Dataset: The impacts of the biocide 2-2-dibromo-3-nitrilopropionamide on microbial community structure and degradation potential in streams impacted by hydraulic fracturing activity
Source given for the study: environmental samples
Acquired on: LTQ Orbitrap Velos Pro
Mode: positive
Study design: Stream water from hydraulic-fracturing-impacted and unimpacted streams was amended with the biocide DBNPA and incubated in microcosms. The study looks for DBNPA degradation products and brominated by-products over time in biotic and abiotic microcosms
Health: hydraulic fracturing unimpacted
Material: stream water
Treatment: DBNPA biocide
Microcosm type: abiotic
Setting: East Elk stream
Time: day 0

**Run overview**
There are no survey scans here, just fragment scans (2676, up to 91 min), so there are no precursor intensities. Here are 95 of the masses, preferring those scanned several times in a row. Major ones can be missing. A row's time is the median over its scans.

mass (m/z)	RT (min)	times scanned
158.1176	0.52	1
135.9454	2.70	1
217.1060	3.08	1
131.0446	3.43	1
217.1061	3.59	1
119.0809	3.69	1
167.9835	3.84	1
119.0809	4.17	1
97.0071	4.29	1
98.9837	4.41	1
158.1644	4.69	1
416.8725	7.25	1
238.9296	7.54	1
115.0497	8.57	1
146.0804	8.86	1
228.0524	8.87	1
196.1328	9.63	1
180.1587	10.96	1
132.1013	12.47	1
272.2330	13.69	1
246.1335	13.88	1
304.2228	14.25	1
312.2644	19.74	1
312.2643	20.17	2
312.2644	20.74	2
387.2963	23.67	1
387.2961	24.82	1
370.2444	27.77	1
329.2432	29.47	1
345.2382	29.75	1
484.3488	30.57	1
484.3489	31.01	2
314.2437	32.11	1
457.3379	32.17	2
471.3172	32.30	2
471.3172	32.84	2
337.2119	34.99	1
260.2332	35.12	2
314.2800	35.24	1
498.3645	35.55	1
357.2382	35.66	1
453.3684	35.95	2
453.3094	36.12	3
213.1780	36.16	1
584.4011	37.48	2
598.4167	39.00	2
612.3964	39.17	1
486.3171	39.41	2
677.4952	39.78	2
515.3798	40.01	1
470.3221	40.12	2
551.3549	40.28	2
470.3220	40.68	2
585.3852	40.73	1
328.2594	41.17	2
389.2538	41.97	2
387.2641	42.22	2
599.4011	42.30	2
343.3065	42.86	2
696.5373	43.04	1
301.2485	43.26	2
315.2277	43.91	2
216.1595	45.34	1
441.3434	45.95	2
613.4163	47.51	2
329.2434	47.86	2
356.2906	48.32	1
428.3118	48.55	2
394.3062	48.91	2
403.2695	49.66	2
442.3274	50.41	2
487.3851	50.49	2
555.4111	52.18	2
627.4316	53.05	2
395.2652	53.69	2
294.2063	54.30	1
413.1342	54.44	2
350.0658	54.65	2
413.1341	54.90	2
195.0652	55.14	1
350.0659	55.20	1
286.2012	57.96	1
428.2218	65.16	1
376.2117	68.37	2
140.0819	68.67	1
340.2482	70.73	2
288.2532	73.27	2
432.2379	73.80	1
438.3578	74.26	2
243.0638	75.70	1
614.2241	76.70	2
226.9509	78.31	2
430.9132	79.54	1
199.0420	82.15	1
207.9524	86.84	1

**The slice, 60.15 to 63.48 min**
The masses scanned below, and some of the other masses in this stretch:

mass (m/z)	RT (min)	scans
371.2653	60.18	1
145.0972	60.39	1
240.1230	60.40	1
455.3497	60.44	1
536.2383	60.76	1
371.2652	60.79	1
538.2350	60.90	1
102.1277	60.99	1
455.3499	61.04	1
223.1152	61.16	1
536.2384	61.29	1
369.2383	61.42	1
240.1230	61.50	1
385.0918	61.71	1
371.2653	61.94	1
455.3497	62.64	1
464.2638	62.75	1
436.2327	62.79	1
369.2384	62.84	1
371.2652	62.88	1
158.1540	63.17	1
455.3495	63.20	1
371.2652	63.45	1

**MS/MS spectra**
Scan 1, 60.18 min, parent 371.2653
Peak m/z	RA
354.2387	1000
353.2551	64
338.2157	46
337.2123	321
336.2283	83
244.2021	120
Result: Tentatively N'-[6-[(6-amino-6-oxohexanoyl)amino]hexyl]hexanediamide, NC(=O)CCCCC(=O)NCCCCCCNC(=O)CCCCC(N)=O or a related isomer (C18H34N4O4, [M+H]+). Confidence 0.50.
Assigned peaks:
- 244.2021 = C12H26N3O2+
- 336.2283 = C18H30N3O3+ (loss of H2O + NH3)
- 353.2551 = C18H33N4O3+ (loss of H2O)
- 354.2387 = C18H32N3O4+ (loss of NH3)
Ranked candidates for C18H34N4O4 [M+H]+:
- N'-[6-[(6-amino-6-oxohexanoyl)amino]hexyl]hexanediamide, NC(=O)CCCCC(=O)NCCCCCCNC(=O)CCCCC(N)=O 0.23
- not listed 0.77

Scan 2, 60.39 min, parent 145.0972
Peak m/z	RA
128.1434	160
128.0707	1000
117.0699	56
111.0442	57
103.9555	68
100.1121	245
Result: Tentatively Adipamide, NC(=O)CCCCC(N)=O (C6H12N2O2, [M+H]+). Confidence 0.65.
Assigned peaks:
- 128.0707 = C6H10NO2+ (loss of NH3)
Ranked candidates for C6H12N2O2 [M+H]+:
- Adipamide, NC(=O)CCCCC(N)=O 0.65
- not listed 0.35

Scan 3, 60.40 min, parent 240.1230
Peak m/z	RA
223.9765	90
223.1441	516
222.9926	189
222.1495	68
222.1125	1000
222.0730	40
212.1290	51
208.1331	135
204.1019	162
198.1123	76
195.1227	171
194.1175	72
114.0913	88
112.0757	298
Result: Likely formula C12H17NO4 ([M+H]+, ion C12H18NO4+). Confidence 0.88.
Assigned peaks:
- 112.0757 = C6H10NO+
- 114.0913 = C6H12NO+
- 194.1175 = C11H16NO2+ (loss of CH2O2)
- 198.1123 = C10H16NO3+ (loss of C2H2O)
- 204.1019 = C12H14NO2+ (loss of 2 H2O)
- 212.1290 = C11H18NO3+ (loss of CO)
- 222.1125 = C12H16NO3+ (loss of H2O)

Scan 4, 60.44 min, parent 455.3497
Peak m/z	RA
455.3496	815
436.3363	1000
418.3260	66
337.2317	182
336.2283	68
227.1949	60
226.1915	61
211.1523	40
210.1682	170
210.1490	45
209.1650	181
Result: Tentative composition C24H45N4O4+. What was isolated is the M+2 isotope of that ion.

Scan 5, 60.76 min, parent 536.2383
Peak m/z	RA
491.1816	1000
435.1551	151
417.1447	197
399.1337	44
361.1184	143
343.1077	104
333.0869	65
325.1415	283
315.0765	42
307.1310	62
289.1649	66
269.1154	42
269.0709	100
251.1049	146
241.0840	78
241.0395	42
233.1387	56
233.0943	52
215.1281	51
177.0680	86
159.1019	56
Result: Mass differences fit C2H7N to 491.1816. Tentative formulas, best first: C25H40NNaO8P+ 0.32. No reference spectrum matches.

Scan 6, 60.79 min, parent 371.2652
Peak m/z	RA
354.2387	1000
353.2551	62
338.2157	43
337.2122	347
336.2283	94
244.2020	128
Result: Tentatively N'-[6-[(6-amino-6-oxohexanoyl)amino]hexyl]hexanediamide, NC(=O)CCCCC(=O)NCCCCCCNC(=O)CCCCC(N)=O or a related isomer (C18H34N4O4, [M+H]+). Confidence 0.50.
Assigned peaks:
- 244.2020 = C12H26N3O2+
- 336.2283 = C18H30N3O3+ (loss of H2O + NH3)
- 353.2551 = C18H33N4O3+ (loss of H2O)
- 354.2387 = C18H32N3O4+ (loss of NH3)
Ranked candidates for C18H34N4O4 [M+H]+:
- N'-[6-[(6-amino-6-oxohexanoyl)amino]hexyl]hexanediamide, NC(=O)CCCCC(=O)NCCCCCCNC(=O)CCCCC(N)=O 0.23
- not listed 0.77

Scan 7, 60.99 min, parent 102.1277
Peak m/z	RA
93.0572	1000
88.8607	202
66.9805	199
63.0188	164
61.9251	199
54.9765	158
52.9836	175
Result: Ion formula C6H16N+; adduct and structure open. Some main peaks are unassigned, so the spectrum may be mixed.

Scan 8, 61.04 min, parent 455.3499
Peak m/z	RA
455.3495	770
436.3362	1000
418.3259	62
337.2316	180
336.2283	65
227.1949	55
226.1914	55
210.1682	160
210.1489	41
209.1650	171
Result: Tentative composition C24H45N4O4+. What was isolated is the M+2 isotope of that ion.

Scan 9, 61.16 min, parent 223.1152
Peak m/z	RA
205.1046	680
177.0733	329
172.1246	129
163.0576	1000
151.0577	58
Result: Likely formula C13H18OS ([M+H]+, ion C13H19OS+). Confidence 0.90. Class: Thiophenols.
Assigned peaks:
- 151.0577 = C9H11S+ (loss of C4H8O)
- 163.0576 = C10H11S+ (loss of C3H8O)
- 172.1246 = C13H16+•
- 177.0733 = C11H13S+ (loss of C2H6O)
- 205.1046 = C13H17S+ (loss of H2O)

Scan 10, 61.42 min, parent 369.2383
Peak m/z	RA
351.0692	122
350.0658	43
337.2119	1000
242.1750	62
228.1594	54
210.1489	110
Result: Tentative composition C19H33N2O5+. Confidence 0.61.
Assigned peaks:
- 210.1489 = C12H20NO2+
- 228.1594 = C12H22NO3+
- 242.1750 = C13H24NO3+
- 337.2119 = C18H29N2O4+ (loss of CH4O)

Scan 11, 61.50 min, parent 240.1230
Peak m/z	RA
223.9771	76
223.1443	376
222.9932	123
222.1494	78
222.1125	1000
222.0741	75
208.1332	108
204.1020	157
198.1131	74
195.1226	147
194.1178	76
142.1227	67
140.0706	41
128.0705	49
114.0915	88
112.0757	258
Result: Likely formula C12H17NO4 ([M+H]+, ion C12H18NO4+). Confidence 0.86.
Assigned peaks:
- 112.0757 = C6H10NO+
- 114.0915 = C6H12NO+
- 128.0705 = C6H10NO2+
- 140.0706 = C7H10NO2+
- 142.1227 = C8H16NO+ (loss of C4H2O3)
- 194.1178 = C11H16NO2+ (loss of CH2O2)
- 198.1131 = C10H16NO3+ (loss of C2H2O)
- 204.1020 = C12H14NO2+ (loss of 2 H2O)
- 222.1125 = C12H16NO3+ (loss of H2O)

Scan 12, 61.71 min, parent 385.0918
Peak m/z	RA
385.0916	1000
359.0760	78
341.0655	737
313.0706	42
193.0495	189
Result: Tentatively O=C1OCCOC(=O)c2ccc(cc2)C(=O)OCCOC(=O)c2ccc1cc2 (C20H16O8, [M+H]+). Confidence 0.59.
Assigned peaks:
- 193.0495 = C10H9O4+
- 313.0706 = C17H13O6+ (loss of C3H4O2)
- 341.0655 = C18H13O7+ (loss of C2H4O)
- 359.0760 = C18H15O8+ (loss of C2H2)
- 385.0916 = C20H17O8+ (precursor)
Ranked candidates for C20H16O8 [M+H]+:
- O=C1OCCOC(=O)c2ccc(cc2)C(=O)OCCOC(=O)c2ccc1cc2 0.59
- O=C1OCCOC(=O)c2cccc(c2)C(=O)OCCOC(=O)c2cccc1c2 0.05
- not listed 0.36

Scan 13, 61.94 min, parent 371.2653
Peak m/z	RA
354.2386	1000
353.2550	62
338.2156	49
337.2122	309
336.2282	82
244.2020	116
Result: Tentatively N'-[6-[(6-amino-6-oxohexanoyl)amino]hexyl]hexanediamide, NC(=O)CCCCC(=O)NCCCCCCNC(=O)CCCCC(N)=O or a related isomer (C18H34N4O4, [M+H]+). Confidence 0.50.
Assigned peaks:
- 244.2020 = C12H26N3O2+
- 336.2282 = C18H30N3O3+ (loss of H2O + NH3)
- 353.2550 = C18H33N4O3+ (loss of H2O)
- 354.2386 = C18H32N3O4+ (loss of NH3)
Ranked candidates for C18H34N4O4 [M+H]+:
- N'-[6-[(6-amino-6-oxohexanoyl)amino]hexyl]hexanediamide, NC(=O)CCCCC(=O)NCCCCCCNC(=O)CCCCC(N)=O 0.23
- not listed 0.77

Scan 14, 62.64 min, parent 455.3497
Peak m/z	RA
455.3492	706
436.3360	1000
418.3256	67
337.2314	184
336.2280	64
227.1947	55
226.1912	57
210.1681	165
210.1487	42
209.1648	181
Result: Ion formula C24H45N4O4+; adduct and structure open. What was isolated is the M+2 isotope of that ion.

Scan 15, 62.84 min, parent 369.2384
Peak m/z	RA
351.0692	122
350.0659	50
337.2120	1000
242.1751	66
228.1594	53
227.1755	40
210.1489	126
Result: Tentative composition C19H33N2O5+. Confidence 0.61.
Assigned peaks:
- 210.1489 = C12H20NO2+
- 227.1755 = C12H23N2O2+
- 228.1594 = C12H22NO3+
- 242.1751 = C13H24NO3+
- 337.2120 = C18H29N2O4+ (loss of CH4O)

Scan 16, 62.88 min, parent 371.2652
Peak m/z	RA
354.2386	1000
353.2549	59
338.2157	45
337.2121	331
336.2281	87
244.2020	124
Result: Tentatively N'-[6-[(6-amino-6-oxohexanoyl)amino]hexyl]hexanediamide, NC(=O)CCCCC(=O)NCCCCCCNC(=O)CCCCC(N)=O or a related isomer (C18H34N4O4, [M+H]+). Confidence 0.50.
Assigned peaks:
- 244.2020 = C12H26N3O2+
- 336.2281 = C18H30N3O3+ (loss of H2O + NH3)
- 353.2549 = C18H33N4O3+ (loss of H2O)
- 354.2386 = C18H32N3O4+ (loss of NH3)
Ranked candidates for C18H34N4O4 [M+H]+:
- N'-[6-[(6-amino-6-oxohexanoyl)amino]hexyl]hexanediamide, NC(=O)CCCCC(=O)NCCCCCCNC(=O)CCCCC(N)=O 0.23
- not listed 0.77

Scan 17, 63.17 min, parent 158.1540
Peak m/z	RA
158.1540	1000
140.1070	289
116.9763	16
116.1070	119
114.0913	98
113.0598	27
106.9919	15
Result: Likely formula C9H19NO ([M+H]+, ion C9H20NO+).

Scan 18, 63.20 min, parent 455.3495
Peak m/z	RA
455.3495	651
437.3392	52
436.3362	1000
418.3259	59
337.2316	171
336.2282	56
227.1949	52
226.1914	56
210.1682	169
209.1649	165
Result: Tentative composition C24H45N4O4+. What was isolated is the M+2 isotope of that ion.

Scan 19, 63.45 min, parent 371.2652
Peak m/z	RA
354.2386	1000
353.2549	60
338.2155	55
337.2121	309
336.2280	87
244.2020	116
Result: Tentatively N'-[6-[(6-amino-6-oxohexanoyl)amino]hexyl]hexanediamide, NC(=O)CCCCC(=O)NCCCCCCNC(=O)CCCCC(N)=O or a related isomer (C18H34N4O4, [M+H]+). Confidence 0.50.
Assigned peaks:
- 244.2020 = C12H26N3O2+
- 336.2280 = C18H30N3O3+ (loss of H2O + NH3)
- 353.2549 = C18H33N4O3+ (loss of H2O)
- 354.2386 = C18H32N3O4+ (loss of NH3)
Ranked candidates for C18H34N4O4 [M+H]+:
- N'-[6-[(6-amino-6-oxohexanoyl)amino]hexyl]hexanediamide, NC(=O)CCCCC(=O)NCCCCCCNC(=O)CCCCC(N)=O 0.23
- not listed 0.77

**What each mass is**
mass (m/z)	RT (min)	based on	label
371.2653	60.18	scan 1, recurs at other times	tentatively N'-[6-[(6-amino-6-oxohexanoyl)amino]hexyl]hexanediamide or an isomer, C18H34N4O4 [M+H]+, usually a lab contaminant (perhaps background, or a peak's tail)
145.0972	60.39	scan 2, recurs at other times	tentatively Adipamide, C6H12N2O2 [M+H]+ (perhaps background, or a peak's tail)
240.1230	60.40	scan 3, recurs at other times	probably C12H17NO4 [M+H]+ (perhaps background, or a peak's tail)
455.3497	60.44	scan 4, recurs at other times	perhaps an isotope peak of C24H45N4O4+ (perhaps background, or a peak's tail)
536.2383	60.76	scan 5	unknown
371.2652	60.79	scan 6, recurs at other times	tentatively N'-[6-[(6-amino-6-oxohexanoyl)amino]hexyl]hexanediamide or an isomer, C18H34N4O4 [M+H]+, usually a lab contaminant (perhaps background, or a peak's tail)
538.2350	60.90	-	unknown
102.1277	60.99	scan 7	probably C6H16N+ (the spectrum may be mixed)
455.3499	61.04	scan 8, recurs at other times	perhaps an isotope peak of C24H45N4O4+ (perhaps background, or a peak's tail)
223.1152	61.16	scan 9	probably C13H18OS [M+H]+
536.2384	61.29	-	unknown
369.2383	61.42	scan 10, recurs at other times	tentatively C19H33N2O5+ (perhaps background, or a peak's tail)
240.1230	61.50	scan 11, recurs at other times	probably C12H17NO4 [M+H]+ (perhaps background, or a peak's tail)
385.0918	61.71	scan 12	tentatively O=C1OCCOC(=O)c2ccc(cc2)C(=O)OCCOC(=O)c2ccc1cc2, C20H16O8 [M+H]+, usually a lab contaminant
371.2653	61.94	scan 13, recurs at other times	tentatively N'-[6-[(6-amino-6-oxohexanoyl)amino]hexyl]hexanediamide or an isomer, C18H34N4O4 [M+H]+, usually a lab contaminant (perhaps background, or a peak's tail)
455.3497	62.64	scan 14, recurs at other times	perhaps an isotope peak of C24H45N4O4+ (perhaps background, or a peak's tail)
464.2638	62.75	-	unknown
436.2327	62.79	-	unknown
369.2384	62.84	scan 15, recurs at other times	tentatively C19H33N2O5+ (perhaps background, or a peak's tail)
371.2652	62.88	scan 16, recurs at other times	tentatively N'-[6-[(6-amino-6-oxohexanoyl)amino]hexyl]hexanediamide or an isomer, C18H34N4O4 [M+H]+, usually a lab contaminant (perhaps background, or a peak's tail)
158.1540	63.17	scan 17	probably C9H19NO [M+H]+
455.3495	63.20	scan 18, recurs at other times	perhaps an isotope peak of C24H45N4O4+ (perhaps background, or a peak's tail)
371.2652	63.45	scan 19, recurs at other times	tentatively N'-[6-[(6-amino-6-oxohexanoyl)amino]hexyl]hexanediamide or an isomer, C18H34N4O4 [M+H]+, usually a lab contaminant (perhaps background, or a peak's tail)